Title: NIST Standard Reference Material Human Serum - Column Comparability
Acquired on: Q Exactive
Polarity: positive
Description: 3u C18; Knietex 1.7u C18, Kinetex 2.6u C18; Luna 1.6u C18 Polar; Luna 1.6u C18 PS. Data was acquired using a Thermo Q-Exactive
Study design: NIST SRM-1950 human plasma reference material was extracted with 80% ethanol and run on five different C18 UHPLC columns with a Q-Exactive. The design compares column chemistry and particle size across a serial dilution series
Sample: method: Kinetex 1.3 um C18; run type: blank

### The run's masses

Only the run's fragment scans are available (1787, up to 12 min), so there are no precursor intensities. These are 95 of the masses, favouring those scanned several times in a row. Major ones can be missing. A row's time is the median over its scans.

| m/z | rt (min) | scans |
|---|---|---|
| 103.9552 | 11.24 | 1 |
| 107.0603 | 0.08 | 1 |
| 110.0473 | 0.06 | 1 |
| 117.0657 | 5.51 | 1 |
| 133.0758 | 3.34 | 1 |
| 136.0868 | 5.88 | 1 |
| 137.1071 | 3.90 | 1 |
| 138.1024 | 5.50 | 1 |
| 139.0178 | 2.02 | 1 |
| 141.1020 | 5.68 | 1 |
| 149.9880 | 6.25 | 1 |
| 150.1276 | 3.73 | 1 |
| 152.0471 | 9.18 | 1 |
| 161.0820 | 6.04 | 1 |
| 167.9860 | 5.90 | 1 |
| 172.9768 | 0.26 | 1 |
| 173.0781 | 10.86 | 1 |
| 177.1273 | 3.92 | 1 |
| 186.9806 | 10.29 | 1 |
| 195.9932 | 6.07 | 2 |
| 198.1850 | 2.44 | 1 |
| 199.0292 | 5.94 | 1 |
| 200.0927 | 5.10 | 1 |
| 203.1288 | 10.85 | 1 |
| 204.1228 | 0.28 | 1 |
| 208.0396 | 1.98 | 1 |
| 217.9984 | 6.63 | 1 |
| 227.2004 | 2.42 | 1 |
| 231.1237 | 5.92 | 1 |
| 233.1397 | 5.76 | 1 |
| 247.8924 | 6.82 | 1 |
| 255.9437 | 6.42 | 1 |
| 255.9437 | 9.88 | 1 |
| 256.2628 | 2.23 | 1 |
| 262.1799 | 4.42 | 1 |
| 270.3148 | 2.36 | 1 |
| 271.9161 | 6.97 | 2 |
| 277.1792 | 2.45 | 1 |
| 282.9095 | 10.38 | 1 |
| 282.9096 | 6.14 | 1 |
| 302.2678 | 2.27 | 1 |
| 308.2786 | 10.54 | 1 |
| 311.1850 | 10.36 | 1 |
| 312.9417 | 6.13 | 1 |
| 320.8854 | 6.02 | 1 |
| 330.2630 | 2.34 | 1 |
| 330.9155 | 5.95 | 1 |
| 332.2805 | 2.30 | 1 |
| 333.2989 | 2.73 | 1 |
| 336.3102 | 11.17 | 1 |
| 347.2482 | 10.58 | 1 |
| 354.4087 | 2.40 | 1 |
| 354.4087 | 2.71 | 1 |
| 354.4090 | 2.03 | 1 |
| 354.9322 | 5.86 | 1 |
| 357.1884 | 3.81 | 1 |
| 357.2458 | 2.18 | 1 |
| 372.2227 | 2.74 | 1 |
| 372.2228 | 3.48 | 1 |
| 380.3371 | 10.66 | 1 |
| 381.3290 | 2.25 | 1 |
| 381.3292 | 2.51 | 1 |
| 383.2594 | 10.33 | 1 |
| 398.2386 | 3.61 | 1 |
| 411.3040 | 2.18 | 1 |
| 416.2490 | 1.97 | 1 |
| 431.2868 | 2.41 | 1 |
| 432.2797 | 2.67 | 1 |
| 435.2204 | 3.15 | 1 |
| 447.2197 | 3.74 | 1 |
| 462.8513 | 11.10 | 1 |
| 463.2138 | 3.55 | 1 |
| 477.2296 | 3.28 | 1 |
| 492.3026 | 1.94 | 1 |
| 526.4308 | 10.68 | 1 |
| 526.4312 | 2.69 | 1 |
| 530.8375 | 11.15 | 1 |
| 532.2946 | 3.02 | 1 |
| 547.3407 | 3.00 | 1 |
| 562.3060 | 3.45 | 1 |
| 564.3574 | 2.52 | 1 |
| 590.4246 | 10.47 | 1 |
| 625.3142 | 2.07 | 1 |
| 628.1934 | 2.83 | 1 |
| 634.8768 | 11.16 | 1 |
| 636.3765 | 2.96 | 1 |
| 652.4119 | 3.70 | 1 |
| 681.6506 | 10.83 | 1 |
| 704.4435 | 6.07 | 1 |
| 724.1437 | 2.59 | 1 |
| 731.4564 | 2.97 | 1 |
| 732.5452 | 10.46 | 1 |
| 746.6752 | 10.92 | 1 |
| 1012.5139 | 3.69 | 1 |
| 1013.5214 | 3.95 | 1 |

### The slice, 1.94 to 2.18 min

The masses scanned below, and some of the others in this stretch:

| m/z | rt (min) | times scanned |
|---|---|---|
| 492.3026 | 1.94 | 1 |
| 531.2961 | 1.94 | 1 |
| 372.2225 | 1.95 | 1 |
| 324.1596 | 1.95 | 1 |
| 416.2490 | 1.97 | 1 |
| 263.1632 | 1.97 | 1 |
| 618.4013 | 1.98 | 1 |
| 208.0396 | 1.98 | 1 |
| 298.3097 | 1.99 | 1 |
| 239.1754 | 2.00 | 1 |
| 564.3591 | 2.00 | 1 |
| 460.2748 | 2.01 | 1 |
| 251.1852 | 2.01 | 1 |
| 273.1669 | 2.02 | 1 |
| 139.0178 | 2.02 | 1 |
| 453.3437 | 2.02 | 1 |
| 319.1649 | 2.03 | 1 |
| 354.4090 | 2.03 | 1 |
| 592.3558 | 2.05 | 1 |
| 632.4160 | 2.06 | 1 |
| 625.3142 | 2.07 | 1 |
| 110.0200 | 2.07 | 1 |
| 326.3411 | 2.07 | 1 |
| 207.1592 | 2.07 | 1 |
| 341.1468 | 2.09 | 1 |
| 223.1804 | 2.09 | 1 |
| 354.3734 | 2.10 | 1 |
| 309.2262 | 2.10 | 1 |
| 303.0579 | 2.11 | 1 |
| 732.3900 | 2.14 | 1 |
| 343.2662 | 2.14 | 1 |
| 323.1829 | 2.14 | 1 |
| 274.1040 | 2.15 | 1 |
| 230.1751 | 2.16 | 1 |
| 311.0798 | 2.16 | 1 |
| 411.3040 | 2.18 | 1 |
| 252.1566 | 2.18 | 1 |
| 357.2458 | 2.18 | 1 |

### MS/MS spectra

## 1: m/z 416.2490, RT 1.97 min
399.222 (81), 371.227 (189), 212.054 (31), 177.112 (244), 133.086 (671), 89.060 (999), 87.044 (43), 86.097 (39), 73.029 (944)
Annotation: Likely formula C17H34O10 ([M+NH4]+, ion C17H38NO10+). Likely class: Carboxylic acids and derivatives.
Possible structures for C17H34O10 [M+NH4]+ (probability):
O=COCCOCCOCCOCCOCCOCCOCCOCCO (in silico), p=0.21
not listed, p=0.79
Peak formulas, by exact mass:
73.029 C3H5O2+
87.044 C4H7O2+
89.060 C4H9O2+
133.086 C6H13O3+
177.112 C8H17O4+
371.227 C16H35O9+ loss of CH3NO
399.222 C17H35O10+ loss of NH3

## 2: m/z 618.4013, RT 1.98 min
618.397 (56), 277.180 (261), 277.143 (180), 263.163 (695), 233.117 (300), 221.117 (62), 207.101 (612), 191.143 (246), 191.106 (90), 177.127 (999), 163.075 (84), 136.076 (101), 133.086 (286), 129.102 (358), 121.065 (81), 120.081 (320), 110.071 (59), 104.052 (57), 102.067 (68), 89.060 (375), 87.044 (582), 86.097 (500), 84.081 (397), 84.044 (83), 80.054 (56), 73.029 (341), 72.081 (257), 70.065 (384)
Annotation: Small ions: 136.076 C8H10NO+, 133.086 C6H13O3+, 129.102 C6H13N2O+, 121.065 C8H9O+, 120.081 C8H10N+, 110.071 C5H8N3+, 89.060 C4H9O2+, 87.044 C4H7O2+, 86.097 C5H12N+, 84.081 C5H10N+, 84.044 C4H6NO+, 73.029 C3H5O2+, 72.081 C4H10N+, 70.065 C4H8N+. Possible markers: 133.086 (polyethylene glycol unit), 120.081 (phenylalanine immonium), 89.060 (polyethylene glycol unit). Formula candidates: C35H56NO8+, score 0.17.

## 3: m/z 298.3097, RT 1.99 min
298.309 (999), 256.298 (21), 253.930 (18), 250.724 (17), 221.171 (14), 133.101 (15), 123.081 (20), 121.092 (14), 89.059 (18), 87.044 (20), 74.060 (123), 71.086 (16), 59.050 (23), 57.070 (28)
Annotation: Likely formula C19H39NO ([M+H]+, ion C19H40NO+).
Possible structures for C19H39NO [M+H]+ (probability):
N-hexadecyl-N-methylacetamide, CCCCCCCCCCCCCCCCN(C)C(C)=O, p=0.14
not listed, p=0.86
Peak formulas, by exact mass:
57.070 C4H9+
59.050 C3H7O+
71.086 C5H11+
74.060 C3H8NO+
298.309 C19H40NO+ precursor

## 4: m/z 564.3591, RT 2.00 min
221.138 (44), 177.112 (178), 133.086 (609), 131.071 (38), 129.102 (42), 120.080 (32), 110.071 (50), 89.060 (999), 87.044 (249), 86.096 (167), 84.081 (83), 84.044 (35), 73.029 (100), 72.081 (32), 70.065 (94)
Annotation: Composition C24H54NO13+; not identified further. Likely class: Organooxygen compounds.
Peak formulas, by exact mass:
73.029 C3H5O2+
87.044 C4H7O2+
89.060 C4H9O2+
133.086 C6H13O3+
177.112 C8H17O4+
221.138 C10H21O5+

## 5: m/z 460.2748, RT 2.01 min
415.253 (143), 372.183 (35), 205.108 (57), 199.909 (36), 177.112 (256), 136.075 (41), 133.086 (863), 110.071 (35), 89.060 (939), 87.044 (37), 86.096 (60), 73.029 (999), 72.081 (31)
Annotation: Likely formula C19H38O11 ([M+NH4]+, ion C19H42NO11+). Likely class: Carboxylic acids and derivatives.
Possible structures for C19H38O11 [M+NH4]+ (probability):
O=COCCOCCOCCOCCOCCOCCOCCOCCOCCO (in silico), p=0.21
not listed, p=0.79
Peak formulas, by exact mass:
73.029 C3H5O2+
89.060 C4H9O2+
133.086 C6H13O3+
177.112 C8H17O4+
205.108 C9H17O5+
415.253 C18H39O10+ loss of CH3NO

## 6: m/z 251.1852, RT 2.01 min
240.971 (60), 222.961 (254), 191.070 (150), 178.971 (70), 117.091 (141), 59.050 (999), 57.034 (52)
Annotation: Likely formula C12H26O5 ([M+H]+, ion C12H27O5+). Likely class: Organooxygen compounds.
Possible structures for C12H26O5 [M+H]+ (probability):
Tetrapropylene glycol, CC(O)COC(C)COC(C)COC(C)CO, p=0.48
CC(O)COCC(C)OC(C)COCC(C)O, p=0.05
1-[2-[2-(2-hydroxypropoxy)propoxy]propoxy]propan-2-ol, CC(O)COCC(C)OCC(C)OCC(C)O, p=0.04
CC(O)COC(C)COCC(C)OCC(C)O, p=0.04
not listed, p=0.39
Peak formulas, by exact mass:
57.034 C3H5O+
59.050 C3H7O+
117.091 C6H13O2+

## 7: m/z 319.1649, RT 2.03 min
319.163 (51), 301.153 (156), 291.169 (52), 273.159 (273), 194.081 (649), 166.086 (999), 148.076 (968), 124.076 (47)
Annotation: Likely formula C17H22N2O4 ([M+H]+, ion C17H23N2O4+).
Peak formulas, by exact mass:
124.076 C7H10NO+
148.076 C9H10NO+
166.086 C9H12NO2+
194.081 C10H12NO3+
273.159 C16H21N2O2+ loss of CH2O2
291.169 C16H23N2O3+ loss of CO
301.153 C17H21N2O3+ loss of H2O
319.163 C17H23N2O4+ precursor

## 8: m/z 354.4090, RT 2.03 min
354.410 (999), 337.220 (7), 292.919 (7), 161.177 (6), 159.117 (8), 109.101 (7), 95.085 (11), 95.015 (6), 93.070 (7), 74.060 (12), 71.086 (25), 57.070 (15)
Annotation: Composition C24H52N+; not identified further.

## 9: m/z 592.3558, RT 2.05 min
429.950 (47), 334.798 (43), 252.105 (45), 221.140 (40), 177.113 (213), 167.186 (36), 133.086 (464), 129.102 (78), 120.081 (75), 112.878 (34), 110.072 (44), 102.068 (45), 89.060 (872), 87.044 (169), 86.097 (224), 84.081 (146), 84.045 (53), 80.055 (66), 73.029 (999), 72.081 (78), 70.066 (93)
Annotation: Small ions: 133.086 C6H13O3+, 129.102 C6H13N2O+, 120.081 C8H10N+, 89.060 C4H9O2+, 87.044 C4H7O2+, 86.097 C5H12N+, 84.081 C5H10N+, 84.045 C4H6NO+, 73.029 C3H5O2+, 72.081 C4H10N+, 70.066 C4H8N+. Possible markers: 133.086 (polyethylene glycol unit), 89.060 (polyethylene glycol unit), 86.097 (leucine or isoleucine immonium).

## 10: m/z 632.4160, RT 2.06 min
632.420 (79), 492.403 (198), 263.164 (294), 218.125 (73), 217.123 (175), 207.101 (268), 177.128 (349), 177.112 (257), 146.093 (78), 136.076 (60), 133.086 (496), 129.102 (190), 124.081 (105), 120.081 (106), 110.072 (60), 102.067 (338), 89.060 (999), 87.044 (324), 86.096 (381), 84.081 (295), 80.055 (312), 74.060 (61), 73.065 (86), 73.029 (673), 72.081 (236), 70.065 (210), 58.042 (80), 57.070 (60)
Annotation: Formula candidates: C36H58NO8+, score 0.64. Under C36H58NO8+: assigned ions: 492.403 C30H54NO4+, 263.164 C16H23O3+, 217.123 C14H17O2+, 207.101 C12H15O3+, 177.128 C12H17O+, 136.076 C8H10NO+, 120.081 C8H10N+, 87.044 C4H7O2+, 86.096 C5H12N+, 84.081 C5H10N+, 74.060 C3H8NO+, 73.065 C4H9O+, 73.029 C3H5O2+, 72.081 C4H10N+, 70.065 C4H8N+, 57.070 C4H9+.

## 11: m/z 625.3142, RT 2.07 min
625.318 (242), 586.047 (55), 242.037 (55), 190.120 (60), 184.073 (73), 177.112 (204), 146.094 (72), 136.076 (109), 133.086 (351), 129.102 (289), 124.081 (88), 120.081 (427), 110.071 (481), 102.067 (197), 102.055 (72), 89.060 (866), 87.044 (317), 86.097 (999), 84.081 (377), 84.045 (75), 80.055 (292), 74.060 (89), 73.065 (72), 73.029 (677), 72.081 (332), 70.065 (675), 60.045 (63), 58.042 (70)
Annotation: Small ions: 136.076 C8H10NO+, 133.086 C6H13O3+, 129.102 C6H13N2O+, 120.081 C8H10N+, 110.071 C5H8N3+, 102.055 C4H8NO2+, 89.060 C4H9O2+, 87.044 C4H7O2+, 86.097 C5H12N+, 84.081 C5H10N+, 84.045 C4H6NO+, 74.060 C3H8NO+, 73.065 C4H9O+, 73.029 C3H5O2+, 72.081 C4H10N+, 70.065 C4H8N+, 60.045 C2H6NO+. Possible markers: 133.086 (polyethylene glycol unit), 120.081 (phenylalanine immonium), 110.071 (histidine immonium).

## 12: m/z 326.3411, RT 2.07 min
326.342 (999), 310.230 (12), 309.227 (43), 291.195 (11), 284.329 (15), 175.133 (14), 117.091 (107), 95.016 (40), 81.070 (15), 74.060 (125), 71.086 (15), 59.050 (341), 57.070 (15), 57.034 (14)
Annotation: Best ion formula, uncertain: C21H44NO+.
Peak formulas, by exact mass:
57.034 C3H5O+
57.070 C4H9+
59.050 C3H7O+
71.086 C5H11+
74.060 C3H8NO+
81.070 C6H9+
326.342 C21H44NO+ precursor

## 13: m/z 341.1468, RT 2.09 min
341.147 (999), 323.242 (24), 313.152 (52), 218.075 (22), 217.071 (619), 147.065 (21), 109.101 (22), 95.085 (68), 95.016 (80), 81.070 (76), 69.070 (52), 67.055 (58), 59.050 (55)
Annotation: Elutes with scan 7, and the two masses fit one molecule, C17H22N2O4, as [M+H]+ there and [M+Na]+ here. So this ion is probably C17H22N2NaO4+.
Peak formulas, by exact mass:
59.050 C3H7O+
67.055 C5H7+
69.070 C5H9+
81.070 C6H9+
95.085 C7H11+
217.071 C10H12NNaO3+•
313.152 C16H22N2NaO3+ loss of CO
341.147 C17H22N2NaO4+ precursor

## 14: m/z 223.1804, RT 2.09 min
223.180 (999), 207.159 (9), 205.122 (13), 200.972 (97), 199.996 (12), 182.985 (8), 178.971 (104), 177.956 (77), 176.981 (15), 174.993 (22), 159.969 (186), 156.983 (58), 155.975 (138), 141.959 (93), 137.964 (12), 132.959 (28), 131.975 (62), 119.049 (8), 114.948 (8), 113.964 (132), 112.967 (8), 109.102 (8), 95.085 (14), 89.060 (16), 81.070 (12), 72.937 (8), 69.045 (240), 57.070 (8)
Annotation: Likely inorganic or metal-containing ion.

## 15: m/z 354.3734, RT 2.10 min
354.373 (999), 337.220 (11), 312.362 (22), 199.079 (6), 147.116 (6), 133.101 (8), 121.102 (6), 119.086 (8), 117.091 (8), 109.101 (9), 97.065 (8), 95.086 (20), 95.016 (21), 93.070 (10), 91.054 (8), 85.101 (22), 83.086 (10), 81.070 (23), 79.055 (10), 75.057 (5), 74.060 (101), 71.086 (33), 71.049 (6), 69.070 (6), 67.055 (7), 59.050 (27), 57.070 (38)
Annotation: Precursor loses C2H2O to 312.362. Formula candidates: C23H48NO+, score 0.64. The first would be C23H47NO as [M+H]+. Under C23H48NO+: fragment formulas: 312.362 C21H46N+, 121.102 C9H13+, 109.101 C8H13+, 97.065 C6H9O+, 95.086 C7H11+, 93.070 C7H9+, 85.101 C6H13+, 83.086 C6H11+, 81.070 C6H9+, 79.055 C6H7+, 74.060 C3H8NO+, 71.086 C5H11+, 71.049 C4H7O+, 69.070 C5H9+, 67.055 C5H7+, 59.050 C3H7O+, 57.070 C4H9+.

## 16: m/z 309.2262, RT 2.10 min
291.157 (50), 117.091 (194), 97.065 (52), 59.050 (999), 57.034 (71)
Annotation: Likely formula C15H32O6 ([M+H]+, ion C15H33O6+). Likely class: Organooxygen compounds.
Possible structures for C15H32O6 [M+H]+ (probability):
PPG (5), CC(O)COC(C)COC(C)COC(C)COC(C)CO, p=0.28
CC(O)COCC(C)OC(C)COCC(C)OC(C)CO, p=0.08
CC(O)COC(C)COCC(C)OCC(C)OCC(C)O, p=0.04
OCCCOCCCOCCCOCCCOCCCO, p=0.03
not listed, p=0.57
Peak formulas, by exact mass:
57.034 C3H5O+
59.050 C3H7O+
97.065 C6H9O+
117.091 C6H13O2+

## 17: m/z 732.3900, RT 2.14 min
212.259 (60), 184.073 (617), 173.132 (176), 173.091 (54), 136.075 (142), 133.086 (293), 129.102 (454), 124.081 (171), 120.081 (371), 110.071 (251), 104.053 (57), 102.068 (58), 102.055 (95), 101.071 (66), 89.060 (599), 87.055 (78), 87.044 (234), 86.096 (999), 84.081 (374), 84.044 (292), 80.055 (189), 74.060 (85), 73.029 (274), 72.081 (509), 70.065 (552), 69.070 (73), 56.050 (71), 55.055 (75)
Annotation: Small ions: 173.132 C13H17+, 133.086 C6H13O3+, 129.102 C6H13N2O+, 120.081 C8H10N+, 110.071 C5H8N3+, 102.055 C4H8NO2+, 101.071 C4H9N2O+, 89.060 C4H9O2+, 87.055 C3H7N2O+, 87.044 C4H7O2+, 86.096 C5H12N+, 84.081 C5H10N+, 84.044 C4H6NO+, 74.060 C3H8NO+, 73.029 C3H5O2+, 72.081 C4H10N+, 70.065 C4H8N+, 69.070 C5H9+, 56.050 C3H6N+, 55.055 C4H7+. Possible markers: 133.086 (polyethylene glycol unit), 120.081 (phenylalanine immonium), 110.071 (histidine immonium).

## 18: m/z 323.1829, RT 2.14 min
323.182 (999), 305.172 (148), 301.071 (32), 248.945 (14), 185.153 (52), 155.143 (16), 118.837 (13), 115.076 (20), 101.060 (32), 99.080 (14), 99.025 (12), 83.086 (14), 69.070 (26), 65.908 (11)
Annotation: Precursor loses H2O to 305.172. Small ions: 155.143 C10H19O+, 115.076 C6H11O2+, 101.060 C5H9O2+, 99.080 C6H11O+, 83.086 C6H11+, 69.070 C5H9+. Formula candidates: C16H28NaO5+, score 0.28.

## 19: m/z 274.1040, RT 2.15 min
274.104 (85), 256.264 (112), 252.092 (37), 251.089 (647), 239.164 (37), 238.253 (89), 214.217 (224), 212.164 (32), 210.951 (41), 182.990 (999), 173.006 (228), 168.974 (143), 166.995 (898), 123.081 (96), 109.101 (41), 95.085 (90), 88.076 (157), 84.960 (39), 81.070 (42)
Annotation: Small ions: 123.081 C8H11O+, 95.085 C7H11+, 88.076 C4H10NO+.

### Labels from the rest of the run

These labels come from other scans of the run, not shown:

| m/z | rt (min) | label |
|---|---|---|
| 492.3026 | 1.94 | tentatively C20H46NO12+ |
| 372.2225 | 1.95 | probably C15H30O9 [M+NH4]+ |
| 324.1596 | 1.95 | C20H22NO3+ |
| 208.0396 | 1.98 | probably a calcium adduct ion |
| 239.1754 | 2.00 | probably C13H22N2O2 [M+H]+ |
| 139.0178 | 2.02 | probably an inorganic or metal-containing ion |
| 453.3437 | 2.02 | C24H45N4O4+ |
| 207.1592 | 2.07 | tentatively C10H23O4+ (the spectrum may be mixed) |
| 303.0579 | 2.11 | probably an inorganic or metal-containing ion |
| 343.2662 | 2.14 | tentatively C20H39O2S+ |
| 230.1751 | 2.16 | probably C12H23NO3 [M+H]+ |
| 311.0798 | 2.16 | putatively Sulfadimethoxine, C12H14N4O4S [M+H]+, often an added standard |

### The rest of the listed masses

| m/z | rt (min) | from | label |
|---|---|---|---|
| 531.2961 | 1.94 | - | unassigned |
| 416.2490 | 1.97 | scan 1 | probably C17H34O10 [M+NH4]+ |
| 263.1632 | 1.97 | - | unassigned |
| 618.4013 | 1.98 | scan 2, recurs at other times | unassigned (perhaps background, or a peak's tail) |
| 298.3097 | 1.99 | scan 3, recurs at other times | probably C19H39NO [M+H]+ (perhaps background, or a peak's tail) |
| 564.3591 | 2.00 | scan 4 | C24H54NO13+ |
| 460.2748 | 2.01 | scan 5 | probably C19H38O11 [M+NH4]+ |
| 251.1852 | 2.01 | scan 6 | probably C12H26O5 [M+H]+ |
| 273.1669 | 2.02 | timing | probably [M+Na]+ of the molecule that gives 251.1852 (C12H26O5) |
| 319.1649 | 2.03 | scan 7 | probably C17H22N2O4 [M+H]+ |
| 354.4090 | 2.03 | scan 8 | probably C24H52N+ |
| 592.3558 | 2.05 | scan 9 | unassigned |
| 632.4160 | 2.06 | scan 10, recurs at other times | unassigned (perhaps background, or a peak's tail) |
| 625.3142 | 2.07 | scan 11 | unassigned |
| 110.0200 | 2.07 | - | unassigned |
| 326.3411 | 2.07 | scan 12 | tentatively C21H44NO+ |
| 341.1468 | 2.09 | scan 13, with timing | probably [M+Na]+ of the molecule that gives 319.1649 (C17H22N2O4) |
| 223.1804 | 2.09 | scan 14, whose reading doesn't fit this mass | unassigned |
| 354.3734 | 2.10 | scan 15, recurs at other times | unassigned (perhaps background, or a peak's tail) |
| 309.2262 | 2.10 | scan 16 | probably C15H32O6 [M+H]+ |
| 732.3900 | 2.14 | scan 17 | unassigned |
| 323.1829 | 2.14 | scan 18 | unassigned |
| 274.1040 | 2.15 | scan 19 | unassigned |
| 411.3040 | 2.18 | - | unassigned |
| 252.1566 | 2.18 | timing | probably [M+Na]+ of the molecule that gives 230.1751 (C12H23NO3) |
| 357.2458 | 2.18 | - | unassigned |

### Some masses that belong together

- At 2.01 min, 2 masses probably come from one molecule, C12H26O5: 251.1852 [M+H]+ and 273.1669 [M+Na]+.
- At 2.03 min, 2 masses probably come from one molecule, C17H22N2O4: 319.1649 [M+H]+ and 341.1468 [M+Na]+.
- At 2.16 min, 2 masses probably come from one molecule, C12H23NO3: 230.1751 [M+H]+ and 252.1566 [M+Na]+.